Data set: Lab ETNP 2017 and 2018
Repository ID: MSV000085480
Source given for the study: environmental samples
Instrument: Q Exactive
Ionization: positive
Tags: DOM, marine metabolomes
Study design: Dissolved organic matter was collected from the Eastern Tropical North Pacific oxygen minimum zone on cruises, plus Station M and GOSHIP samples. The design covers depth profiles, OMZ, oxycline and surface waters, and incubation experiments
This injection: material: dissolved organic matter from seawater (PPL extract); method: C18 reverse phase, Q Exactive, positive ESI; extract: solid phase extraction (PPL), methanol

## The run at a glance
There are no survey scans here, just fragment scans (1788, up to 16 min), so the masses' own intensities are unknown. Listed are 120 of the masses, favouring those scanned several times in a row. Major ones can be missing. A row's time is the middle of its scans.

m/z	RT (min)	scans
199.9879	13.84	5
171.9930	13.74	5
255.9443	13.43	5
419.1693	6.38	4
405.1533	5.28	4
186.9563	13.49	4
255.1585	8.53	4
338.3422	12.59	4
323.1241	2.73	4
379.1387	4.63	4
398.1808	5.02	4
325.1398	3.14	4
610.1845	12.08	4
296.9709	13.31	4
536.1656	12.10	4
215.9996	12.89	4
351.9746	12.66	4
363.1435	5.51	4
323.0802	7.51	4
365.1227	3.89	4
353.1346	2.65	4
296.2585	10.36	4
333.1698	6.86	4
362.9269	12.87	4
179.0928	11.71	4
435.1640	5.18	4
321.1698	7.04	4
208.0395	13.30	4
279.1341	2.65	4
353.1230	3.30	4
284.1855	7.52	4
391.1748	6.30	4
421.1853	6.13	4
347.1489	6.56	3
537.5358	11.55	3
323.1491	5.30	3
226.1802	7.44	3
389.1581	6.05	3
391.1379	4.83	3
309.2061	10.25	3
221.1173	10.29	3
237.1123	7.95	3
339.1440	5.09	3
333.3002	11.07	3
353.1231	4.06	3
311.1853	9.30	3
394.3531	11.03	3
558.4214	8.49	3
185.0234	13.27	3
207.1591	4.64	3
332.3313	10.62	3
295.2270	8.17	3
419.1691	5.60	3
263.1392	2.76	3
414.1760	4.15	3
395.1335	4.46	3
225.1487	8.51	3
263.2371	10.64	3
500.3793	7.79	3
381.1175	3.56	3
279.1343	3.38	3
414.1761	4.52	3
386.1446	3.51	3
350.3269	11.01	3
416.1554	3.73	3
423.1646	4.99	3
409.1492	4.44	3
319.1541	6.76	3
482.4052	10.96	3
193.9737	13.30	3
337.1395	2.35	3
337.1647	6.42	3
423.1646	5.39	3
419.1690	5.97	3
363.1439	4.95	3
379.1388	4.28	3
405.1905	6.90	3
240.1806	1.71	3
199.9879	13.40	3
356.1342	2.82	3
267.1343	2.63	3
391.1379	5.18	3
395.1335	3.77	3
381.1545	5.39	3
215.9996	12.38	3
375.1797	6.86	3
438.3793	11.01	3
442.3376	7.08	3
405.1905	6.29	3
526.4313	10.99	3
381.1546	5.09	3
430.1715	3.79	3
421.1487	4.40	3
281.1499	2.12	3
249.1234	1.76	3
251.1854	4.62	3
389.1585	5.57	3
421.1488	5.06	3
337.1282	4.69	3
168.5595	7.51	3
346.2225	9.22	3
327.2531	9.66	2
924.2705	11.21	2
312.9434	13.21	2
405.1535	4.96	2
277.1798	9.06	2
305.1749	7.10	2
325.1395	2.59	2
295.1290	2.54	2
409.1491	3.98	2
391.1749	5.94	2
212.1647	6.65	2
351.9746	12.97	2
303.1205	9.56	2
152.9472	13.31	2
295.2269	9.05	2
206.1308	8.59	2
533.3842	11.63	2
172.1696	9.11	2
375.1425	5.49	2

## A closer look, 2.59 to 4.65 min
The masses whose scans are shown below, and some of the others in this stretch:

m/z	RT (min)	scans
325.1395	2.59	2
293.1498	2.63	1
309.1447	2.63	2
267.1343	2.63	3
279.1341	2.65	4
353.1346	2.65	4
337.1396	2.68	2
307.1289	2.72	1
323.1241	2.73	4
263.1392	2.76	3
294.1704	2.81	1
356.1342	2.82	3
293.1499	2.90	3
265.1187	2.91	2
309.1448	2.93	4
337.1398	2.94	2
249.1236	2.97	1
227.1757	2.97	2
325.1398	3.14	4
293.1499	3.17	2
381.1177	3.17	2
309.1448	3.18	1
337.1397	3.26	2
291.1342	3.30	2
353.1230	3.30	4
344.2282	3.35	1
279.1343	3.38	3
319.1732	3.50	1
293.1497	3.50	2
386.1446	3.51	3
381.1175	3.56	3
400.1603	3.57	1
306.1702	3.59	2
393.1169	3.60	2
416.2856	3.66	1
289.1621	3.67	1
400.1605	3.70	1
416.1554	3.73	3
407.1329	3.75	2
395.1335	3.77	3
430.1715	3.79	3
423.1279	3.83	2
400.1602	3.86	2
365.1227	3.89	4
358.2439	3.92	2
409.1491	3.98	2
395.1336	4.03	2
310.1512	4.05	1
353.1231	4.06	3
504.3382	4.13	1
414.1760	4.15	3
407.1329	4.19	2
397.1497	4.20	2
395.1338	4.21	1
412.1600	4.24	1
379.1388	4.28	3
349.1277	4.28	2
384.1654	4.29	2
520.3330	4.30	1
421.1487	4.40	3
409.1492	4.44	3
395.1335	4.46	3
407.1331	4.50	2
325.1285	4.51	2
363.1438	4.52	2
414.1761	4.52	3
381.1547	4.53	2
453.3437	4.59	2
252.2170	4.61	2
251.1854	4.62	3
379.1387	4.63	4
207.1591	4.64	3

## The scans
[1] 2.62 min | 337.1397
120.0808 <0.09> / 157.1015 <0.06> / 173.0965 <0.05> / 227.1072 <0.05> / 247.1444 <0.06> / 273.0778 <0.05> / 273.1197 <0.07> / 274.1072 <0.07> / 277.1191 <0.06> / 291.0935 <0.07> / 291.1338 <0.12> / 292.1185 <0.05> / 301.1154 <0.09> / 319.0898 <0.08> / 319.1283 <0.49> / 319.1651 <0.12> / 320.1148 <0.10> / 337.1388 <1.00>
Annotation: Fragments: 319.1283 C16H19N2O5+, 291.1338 C15H19N2O4+, 120.0808 C8H10N+. Tentative composition C16H21N2O6+.

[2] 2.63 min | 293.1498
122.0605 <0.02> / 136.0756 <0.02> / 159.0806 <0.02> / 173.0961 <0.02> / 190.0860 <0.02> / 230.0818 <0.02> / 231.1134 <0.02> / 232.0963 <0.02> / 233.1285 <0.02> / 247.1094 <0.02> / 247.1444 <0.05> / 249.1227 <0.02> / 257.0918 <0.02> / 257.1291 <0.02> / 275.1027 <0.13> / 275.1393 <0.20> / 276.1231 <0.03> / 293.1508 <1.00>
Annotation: Assigned ions: 276.1231 C15H18NO4+, 275.1393 C15H19N2O3+, 247.1444 C14H19N2O2+. The ion is C15H21N2O4+.

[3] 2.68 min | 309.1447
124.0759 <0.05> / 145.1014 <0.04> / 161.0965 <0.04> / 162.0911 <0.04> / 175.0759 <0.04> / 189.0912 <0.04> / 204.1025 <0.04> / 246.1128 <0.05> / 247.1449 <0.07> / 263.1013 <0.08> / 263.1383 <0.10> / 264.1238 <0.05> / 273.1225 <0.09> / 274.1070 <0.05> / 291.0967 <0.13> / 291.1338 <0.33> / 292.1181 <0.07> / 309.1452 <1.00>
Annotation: Assigned ions: 292.1181 C15H18NO5+, 291.1338 C15H19N2O4+. The ion is C15H21N2O5+.

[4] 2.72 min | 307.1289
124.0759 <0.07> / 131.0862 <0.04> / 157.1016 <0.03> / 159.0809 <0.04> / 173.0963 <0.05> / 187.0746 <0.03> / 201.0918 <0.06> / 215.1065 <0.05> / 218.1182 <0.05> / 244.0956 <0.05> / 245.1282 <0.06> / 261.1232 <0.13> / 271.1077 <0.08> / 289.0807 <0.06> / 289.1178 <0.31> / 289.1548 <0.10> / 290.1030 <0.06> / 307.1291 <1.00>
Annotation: The ion is C15H19N2O5+.

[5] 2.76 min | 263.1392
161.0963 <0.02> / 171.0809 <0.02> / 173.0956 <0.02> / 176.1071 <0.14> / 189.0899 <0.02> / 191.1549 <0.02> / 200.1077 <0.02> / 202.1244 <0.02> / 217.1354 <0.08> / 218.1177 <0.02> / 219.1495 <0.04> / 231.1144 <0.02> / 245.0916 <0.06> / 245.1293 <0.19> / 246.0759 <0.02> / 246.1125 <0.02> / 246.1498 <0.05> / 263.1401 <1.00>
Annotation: The ion is C14H19N2O3+.

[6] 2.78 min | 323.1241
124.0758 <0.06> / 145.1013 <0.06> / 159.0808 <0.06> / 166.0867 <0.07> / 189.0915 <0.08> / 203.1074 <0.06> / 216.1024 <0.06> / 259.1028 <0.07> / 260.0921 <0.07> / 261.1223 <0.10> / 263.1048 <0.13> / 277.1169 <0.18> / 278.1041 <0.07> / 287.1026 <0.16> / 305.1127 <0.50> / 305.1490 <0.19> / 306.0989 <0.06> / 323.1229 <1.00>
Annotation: Assigned product ions: 305.1127 C15H17N2O5+, 287.1026 C15H15N2O4+. The ion is C15H19N2O6+.

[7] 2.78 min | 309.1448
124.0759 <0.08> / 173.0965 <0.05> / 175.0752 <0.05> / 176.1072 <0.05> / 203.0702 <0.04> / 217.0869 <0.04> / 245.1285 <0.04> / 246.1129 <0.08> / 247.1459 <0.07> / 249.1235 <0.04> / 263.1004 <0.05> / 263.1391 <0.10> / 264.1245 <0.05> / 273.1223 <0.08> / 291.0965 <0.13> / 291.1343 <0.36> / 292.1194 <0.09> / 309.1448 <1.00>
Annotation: Peaks explained: 291.1343 C15H19N2O4+, 263.1391 C14H19N2O3+, 246.1129 C14H16NO3+, 124.0759 C7H10NO+. The ion is C15H21N2O5+.

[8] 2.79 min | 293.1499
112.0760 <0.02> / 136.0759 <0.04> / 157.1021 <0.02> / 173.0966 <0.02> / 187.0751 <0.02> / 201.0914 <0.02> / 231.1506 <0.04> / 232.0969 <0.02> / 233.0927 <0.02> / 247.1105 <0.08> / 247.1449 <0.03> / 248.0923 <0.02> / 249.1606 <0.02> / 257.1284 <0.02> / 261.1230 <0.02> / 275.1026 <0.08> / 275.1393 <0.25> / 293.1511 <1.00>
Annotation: The ion is C15H21N2O4+.

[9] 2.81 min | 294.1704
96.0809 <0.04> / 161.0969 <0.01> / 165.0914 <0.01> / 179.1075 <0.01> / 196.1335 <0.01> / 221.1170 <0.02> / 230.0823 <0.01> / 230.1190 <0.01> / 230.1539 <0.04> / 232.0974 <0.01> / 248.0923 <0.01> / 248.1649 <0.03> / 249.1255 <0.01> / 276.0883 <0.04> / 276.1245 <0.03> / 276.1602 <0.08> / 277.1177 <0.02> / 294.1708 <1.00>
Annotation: The ion is C16H24NO4+.

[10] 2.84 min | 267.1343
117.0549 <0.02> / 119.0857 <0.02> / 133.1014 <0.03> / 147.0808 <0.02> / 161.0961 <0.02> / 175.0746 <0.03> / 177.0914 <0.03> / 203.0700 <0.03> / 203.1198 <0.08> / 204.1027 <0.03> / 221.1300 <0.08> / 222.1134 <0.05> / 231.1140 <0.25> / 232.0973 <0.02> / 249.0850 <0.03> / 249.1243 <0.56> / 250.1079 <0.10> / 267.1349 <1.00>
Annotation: Fragment formulas: 250.1079 C13H16NO4+, 249.1243 C13H17N2O3+, 231.1140 C13H15N2O2+. C13H19N2O4+; most likely C13H18N2O4 as [M+H]+. No structure assigned.

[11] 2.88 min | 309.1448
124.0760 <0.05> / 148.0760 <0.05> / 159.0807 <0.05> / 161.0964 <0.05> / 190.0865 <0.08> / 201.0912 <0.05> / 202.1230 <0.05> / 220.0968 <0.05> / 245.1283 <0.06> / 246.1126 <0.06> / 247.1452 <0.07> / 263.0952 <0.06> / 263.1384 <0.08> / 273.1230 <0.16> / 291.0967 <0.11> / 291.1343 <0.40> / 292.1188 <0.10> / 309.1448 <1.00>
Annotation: The ion is C15H21N2O5+.

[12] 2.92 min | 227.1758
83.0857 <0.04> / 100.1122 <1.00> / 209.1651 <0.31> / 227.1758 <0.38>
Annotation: The ion is C12H23N2O2+.

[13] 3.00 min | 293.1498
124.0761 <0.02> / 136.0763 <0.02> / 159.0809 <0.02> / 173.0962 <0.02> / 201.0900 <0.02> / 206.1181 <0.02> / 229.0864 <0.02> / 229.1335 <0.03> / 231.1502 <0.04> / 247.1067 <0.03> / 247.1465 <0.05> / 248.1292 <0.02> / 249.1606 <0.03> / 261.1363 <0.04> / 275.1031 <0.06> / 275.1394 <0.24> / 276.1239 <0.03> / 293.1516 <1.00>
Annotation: The ion is C15H21N2O4+.

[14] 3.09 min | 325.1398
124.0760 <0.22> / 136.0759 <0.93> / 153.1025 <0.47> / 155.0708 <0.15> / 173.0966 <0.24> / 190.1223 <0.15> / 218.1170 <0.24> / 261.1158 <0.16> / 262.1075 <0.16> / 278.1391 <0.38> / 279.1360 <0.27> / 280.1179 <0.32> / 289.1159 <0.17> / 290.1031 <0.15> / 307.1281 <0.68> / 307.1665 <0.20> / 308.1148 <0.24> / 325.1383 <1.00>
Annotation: Fragment formulas: 280.1179 C14H18NO5+, 153.1025 C8H13N2O+, 136.0759 C8H10NO+. The ion is C15H21N2O6+.

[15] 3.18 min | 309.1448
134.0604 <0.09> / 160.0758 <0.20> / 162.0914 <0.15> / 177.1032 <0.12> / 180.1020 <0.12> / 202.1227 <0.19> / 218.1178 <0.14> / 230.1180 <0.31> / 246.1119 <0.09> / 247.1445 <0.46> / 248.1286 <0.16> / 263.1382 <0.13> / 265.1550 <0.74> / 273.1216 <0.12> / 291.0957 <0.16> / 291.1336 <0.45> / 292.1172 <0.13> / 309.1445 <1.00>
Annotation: Fragments: 291.1336 C15H19N2O4+, 265.1550 C14H21N2O3+, 247.1445 C14H19N2O2+, 230.1180 C14H16NO2+, 202.1227 C13H16NO+, 160.0758 C10H10NO+. The ion is C15H21N2O5+.

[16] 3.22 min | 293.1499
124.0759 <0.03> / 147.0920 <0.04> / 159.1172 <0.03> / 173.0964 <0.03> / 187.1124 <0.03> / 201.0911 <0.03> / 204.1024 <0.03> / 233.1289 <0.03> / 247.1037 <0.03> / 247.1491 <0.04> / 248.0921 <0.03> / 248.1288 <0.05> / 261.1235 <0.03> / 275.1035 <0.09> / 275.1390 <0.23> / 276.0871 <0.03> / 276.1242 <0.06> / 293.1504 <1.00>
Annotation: Peaks explained: 276.1242 C15H18NO4+, 275.1390 C15H19N2O3+. The ion is C15H21N2O4+.
Chance of each structure for C15H20N2O4 [M+H]+: Epiderstatin, CC1CC(C)C(O)=NC1=CC(=O)CC1CC(=O)N=C(O)C1 (0.13) | Bripiodionen, CC(C)C1OC(=C2C(=O)C(CC(N)=O)N=C2O)C=CC1C (0.11) | none of these (0.76)

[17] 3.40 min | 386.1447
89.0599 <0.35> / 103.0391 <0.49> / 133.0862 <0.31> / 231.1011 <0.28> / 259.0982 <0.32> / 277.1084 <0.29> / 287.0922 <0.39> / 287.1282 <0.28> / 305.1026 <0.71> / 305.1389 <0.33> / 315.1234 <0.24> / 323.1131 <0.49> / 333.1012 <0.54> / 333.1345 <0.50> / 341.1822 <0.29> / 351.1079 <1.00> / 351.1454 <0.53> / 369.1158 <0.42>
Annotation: C17H24NO9+; most likely C17H20O9 as [M+NH4]+. No structure assigned.

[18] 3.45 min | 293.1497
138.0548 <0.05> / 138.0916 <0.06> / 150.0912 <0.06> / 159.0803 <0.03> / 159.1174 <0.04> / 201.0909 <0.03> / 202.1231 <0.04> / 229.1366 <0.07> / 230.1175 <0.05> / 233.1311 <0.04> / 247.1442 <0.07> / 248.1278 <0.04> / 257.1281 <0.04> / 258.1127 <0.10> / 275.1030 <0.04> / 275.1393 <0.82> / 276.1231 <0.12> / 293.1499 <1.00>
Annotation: The ion is C15H21N2O4+.

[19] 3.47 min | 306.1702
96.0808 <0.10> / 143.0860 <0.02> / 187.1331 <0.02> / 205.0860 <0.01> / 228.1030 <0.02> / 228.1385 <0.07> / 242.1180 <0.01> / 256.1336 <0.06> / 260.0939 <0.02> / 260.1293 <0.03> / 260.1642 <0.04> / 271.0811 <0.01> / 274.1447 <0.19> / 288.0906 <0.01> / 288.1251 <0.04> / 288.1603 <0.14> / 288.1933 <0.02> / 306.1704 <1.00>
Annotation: C17H24NO4+; most likely C17H23NO4 as [M+H]+. No structure assigned.

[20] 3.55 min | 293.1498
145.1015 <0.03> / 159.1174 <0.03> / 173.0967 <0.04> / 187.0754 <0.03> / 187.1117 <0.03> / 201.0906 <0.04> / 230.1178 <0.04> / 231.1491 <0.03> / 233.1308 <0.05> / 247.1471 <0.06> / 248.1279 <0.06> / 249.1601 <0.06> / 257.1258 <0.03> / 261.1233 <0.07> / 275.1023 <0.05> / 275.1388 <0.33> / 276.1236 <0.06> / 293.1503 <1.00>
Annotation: Fragment formulas: 275.1388 C15H19N2O3+, 261.1233 C14H17N2O3+, 249.1601 C14H21N2O2+. The ion is C15H21N2O4+.

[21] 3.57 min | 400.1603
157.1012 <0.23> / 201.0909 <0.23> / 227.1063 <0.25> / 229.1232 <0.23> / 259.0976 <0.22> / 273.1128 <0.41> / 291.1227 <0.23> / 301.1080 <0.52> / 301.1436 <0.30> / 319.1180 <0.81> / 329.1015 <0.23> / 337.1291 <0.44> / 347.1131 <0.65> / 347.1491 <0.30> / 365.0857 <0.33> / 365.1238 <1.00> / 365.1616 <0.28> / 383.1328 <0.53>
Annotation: Peaks explained: 365.1238 C18H21O8+, 347.1131 C18H19O7+, 319.1180 C17H19O6+, 301.1080 C17H17O5+. C18H26NO9+; most likely C18H22O9 as [M+NH4]+. No structure assigned.

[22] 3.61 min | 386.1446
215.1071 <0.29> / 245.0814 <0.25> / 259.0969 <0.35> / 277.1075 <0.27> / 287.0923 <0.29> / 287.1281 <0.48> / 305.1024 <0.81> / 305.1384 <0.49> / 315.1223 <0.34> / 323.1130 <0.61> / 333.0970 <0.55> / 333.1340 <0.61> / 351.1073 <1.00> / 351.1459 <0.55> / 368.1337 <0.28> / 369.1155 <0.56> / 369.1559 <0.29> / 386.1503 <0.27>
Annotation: The ion is C17H24NO9+.

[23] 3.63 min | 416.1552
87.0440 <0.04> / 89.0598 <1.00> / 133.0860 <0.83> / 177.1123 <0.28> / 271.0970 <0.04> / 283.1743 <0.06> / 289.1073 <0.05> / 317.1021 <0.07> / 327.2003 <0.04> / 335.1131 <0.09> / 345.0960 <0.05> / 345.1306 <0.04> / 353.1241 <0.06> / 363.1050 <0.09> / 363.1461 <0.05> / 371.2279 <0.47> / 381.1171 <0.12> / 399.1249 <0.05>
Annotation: C18H26NO10+; most likely C18H22O10 as [M+NH4]+. No structure assigned.

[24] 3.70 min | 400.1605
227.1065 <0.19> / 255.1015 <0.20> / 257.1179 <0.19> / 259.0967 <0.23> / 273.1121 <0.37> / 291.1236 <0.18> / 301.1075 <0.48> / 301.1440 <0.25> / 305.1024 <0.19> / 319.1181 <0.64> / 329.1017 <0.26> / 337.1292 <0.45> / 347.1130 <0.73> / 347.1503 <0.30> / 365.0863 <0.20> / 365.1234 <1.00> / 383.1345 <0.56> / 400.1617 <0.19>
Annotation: Fragments: 365.1234 C18H21O8+, 347.1130 C18H19O7+, 319.1181 C17H19O6+. C18H26NO9+; most likely C18H22O9 as [M+NH4]+. No structure assigned.

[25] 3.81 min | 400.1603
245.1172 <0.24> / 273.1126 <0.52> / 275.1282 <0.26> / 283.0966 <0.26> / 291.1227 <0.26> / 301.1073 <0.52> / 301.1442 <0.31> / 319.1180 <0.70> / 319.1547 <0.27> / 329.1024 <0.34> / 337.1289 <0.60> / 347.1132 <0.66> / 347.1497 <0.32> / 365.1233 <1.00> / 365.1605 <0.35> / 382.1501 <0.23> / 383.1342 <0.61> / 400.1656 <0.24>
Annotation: Assigned ions: 383.1342 C18H23O9+, 365.1233 C18H21O8+, 347.1132 C18H19O7+, 319.1180 C17H19O6+. The ion is C18H26NO9+.

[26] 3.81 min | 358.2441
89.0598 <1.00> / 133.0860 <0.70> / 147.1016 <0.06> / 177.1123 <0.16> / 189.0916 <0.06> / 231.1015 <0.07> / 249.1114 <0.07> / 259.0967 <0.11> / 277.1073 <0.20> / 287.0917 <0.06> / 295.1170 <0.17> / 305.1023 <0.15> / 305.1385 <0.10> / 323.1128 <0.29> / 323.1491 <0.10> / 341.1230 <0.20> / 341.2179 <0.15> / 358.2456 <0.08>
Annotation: C15H36NO8+; most likely C15H32O8 as [M+NH4]+. No structure assigned. Likely class: Organooxygen compounds.
Chance of each structure for C15H32O8 [M+NH4]+: COCCOCCOCCOCCOCCOCCOCCO (0.08) | OCCCOCCOCCOCCOCCOCCOCCO (0.05) | none of these (0.87)

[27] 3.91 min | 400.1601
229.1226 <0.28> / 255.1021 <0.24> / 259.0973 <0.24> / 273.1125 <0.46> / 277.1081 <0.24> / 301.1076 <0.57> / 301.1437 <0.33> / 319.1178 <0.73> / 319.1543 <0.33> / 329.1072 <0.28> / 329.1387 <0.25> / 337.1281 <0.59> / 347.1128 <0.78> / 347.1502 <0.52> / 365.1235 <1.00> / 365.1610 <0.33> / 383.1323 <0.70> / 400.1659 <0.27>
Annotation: Peaks explained: 365.1235 C18H21O8+, 347.1128 C18H19O7+, 337.1281 C17H21O7+, 319.1178 C17H19O6+. C18H26NO9+; most likely C18H22O9 as [M+NH4]+. No structure assigned.

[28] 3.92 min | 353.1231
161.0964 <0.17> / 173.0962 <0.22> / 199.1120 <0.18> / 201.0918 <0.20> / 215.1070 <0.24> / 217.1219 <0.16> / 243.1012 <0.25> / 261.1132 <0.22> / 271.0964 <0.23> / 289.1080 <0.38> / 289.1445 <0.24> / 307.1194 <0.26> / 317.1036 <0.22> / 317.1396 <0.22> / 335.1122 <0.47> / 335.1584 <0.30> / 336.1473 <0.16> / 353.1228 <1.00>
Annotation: The ion is C17H21O8+. May be an in-source fragment.

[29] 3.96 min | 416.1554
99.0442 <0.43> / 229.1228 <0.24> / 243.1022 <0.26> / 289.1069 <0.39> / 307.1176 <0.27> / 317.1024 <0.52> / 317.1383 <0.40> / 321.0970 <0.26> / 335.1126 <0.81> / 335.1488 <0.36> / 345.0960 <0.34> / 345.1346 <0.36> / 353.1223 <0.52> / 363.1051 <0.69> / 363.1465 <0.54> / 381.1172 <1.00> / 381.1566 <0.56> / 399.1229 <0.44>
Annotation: C18H26NO10+; most likely C18H22O10 as [M+NH4]+. No structure assigned.

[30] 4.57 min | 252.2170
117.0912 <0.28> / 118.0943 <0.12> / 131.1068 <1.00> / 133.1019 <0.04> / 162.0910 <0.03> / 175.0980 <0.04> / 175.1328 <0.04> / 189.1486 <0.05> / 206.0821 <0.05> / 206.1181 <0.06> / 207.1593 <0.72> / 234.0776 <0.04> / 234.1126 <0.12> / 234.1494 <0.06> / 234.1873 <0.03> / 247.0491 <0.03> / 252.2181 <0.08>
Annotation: C12H30NO4+; most likely C12H26O4 as [M+NH4]+. No structure assigned. Likely class: Organooxygen compounds.

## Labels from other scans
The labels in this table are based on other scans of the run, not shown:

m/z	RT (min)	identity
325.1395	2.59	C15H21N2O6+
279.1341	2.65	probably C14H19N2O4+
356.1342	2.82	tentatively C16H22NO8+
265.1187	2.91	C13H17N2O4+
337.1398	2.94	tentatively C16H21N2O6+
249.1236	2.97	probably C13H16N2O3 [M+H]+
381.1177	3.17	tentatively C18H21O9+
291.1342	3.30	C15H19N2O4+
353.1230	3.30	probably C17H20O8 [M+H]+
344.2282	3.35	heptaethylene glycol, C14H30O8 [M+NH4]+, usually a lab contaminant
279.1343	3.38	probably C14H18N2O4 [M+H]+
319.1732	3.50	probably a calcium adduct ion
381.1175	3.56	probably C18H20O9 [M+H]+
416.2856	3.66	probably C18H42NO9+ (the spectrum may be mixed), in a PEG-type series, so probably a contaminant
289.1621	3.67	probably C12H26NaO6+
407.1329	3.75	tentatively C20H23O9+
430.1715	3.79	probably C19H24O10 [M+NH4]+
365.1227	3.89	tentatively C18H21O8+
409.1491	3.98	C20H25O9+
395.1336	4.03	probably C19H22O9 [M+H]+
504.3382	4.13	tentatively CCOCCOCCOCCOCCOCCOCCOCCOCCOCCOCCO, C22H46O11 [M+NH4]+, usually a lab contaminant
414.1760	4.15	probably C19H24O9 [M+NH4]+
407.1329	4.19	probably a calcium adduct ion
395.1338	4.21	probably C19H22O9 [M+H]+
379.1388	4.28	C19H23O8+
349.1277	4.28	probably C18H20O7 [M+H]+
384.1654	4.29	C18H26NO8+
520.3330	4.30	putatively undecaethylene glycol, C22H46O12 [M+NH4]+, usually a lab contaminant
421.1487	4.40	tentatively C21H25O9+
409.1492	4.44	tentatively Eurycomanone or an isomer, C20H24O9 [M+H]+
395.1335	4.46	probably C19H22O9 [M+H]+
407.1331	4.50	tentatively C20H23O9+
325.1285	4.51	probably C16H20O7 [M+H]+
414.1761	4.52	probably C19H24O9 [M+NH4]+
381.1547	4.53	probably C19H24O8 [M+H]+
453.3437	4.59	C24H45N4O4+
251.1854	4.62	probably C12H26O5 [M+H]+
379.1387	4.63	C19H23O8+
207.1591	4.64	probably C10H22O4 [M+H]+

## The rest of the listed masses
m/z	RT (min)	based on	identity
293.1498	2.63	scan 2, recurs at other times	C15H21N2O4+ (perhaps background, or a peak's tail)
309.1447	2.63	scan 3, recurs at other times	C15H21N2O5+ (perhaps background, or a peak's tail)
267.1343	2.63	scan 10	probably C13H18N2O4 [M+H]+
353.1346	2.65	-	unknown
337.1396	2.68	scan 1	tentatively C16H21N2O6+
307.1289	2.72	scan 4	C15H19N2O5+
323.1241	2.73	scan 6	C15H19N2O6+
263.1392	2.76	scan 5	C14H19N2O3+
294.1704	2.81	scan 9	C16H24NO4+
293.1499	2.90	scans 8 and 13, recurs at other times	C15H21N2O4+ (perhaps background, or a peak's tail)
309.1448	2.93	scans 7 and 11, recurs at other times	C15H21N2O5+ (perhaps background, or a peak's tail)
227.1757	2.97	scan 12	C12H23N2O2+
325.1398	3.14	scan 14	C15H21N2O6+
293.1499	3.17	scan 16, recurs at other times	C15H21N2O4+ (perhaps background, or a peak's tail)
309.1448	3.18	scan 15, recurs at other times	C15H21N2O5+ (perhaps background, or a peak's tail)
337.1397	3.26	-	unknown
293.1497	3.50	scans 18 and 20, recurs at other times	C15H21N2O4+ (perhaps background, or a peak's tail)
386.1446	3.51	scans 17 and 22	probably C17H20O9 [M+NH4]+
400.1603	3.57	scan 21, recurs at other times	probably C18H22O9 [M+NH4]+ (perhaps background, or a peak's tail)
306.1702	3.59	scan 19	probably C17H23NO4 [M+H]+
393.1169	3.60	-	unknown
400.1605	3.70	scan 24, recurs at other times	probably C18H22O9 [M+NH4]+ (perhaps background, or a peak's tail)
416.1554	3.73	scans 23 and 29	probably C18H22O10 [M+NH4]+
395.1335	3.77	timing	probably [M+H-H2O]+ of the molecule that gives 430.1715 (C19H24O10)
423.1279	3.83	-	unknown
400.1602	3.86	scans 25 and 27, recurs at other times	probably C18H22O9 [M+NH4]+ (perhaps background, or a peak's tail)
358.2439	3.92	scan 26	probably C15H32O8 [M+NH4]+
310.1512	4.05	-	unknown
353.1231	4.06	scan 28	probably C17H21O8+
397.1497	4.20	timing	probably [M+H]+ of the molecule that gives 414.1760 (C19H24O9)
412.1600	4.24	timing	probably [M+NH4]+ of the molecule that gives 395.1338 (C19H22O9)
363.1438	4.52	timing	probably [M+H-H2O]+ of the molecule that gives 381.1547 (C19H24O8)
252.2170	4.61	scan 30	probably C12H26O4 [M+NH4]+

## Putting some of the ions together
- At 3.79 min, 2 masses probably come from one molecule, C19H24O10: 430.1715 [M+NH4]+ and 395.1335 [M+H-H2O]+.
- At 4.15 min, 2 masses probably come from one molecule, C19H24O9: 414.1760 [M+NH4]+ and 397.1497 [M+H]+.
- At 4.21 min, 2 masses probably come from one molecule, C19H22O9: 395.1338 [M+H]+ and 412.1600 [M+NH4]+.
- At 4.53 min, 2 masses probably come from one molecule, C19H24O8: 381.1547 [M+H]+ and 363.1438 [M+H-H2O]+.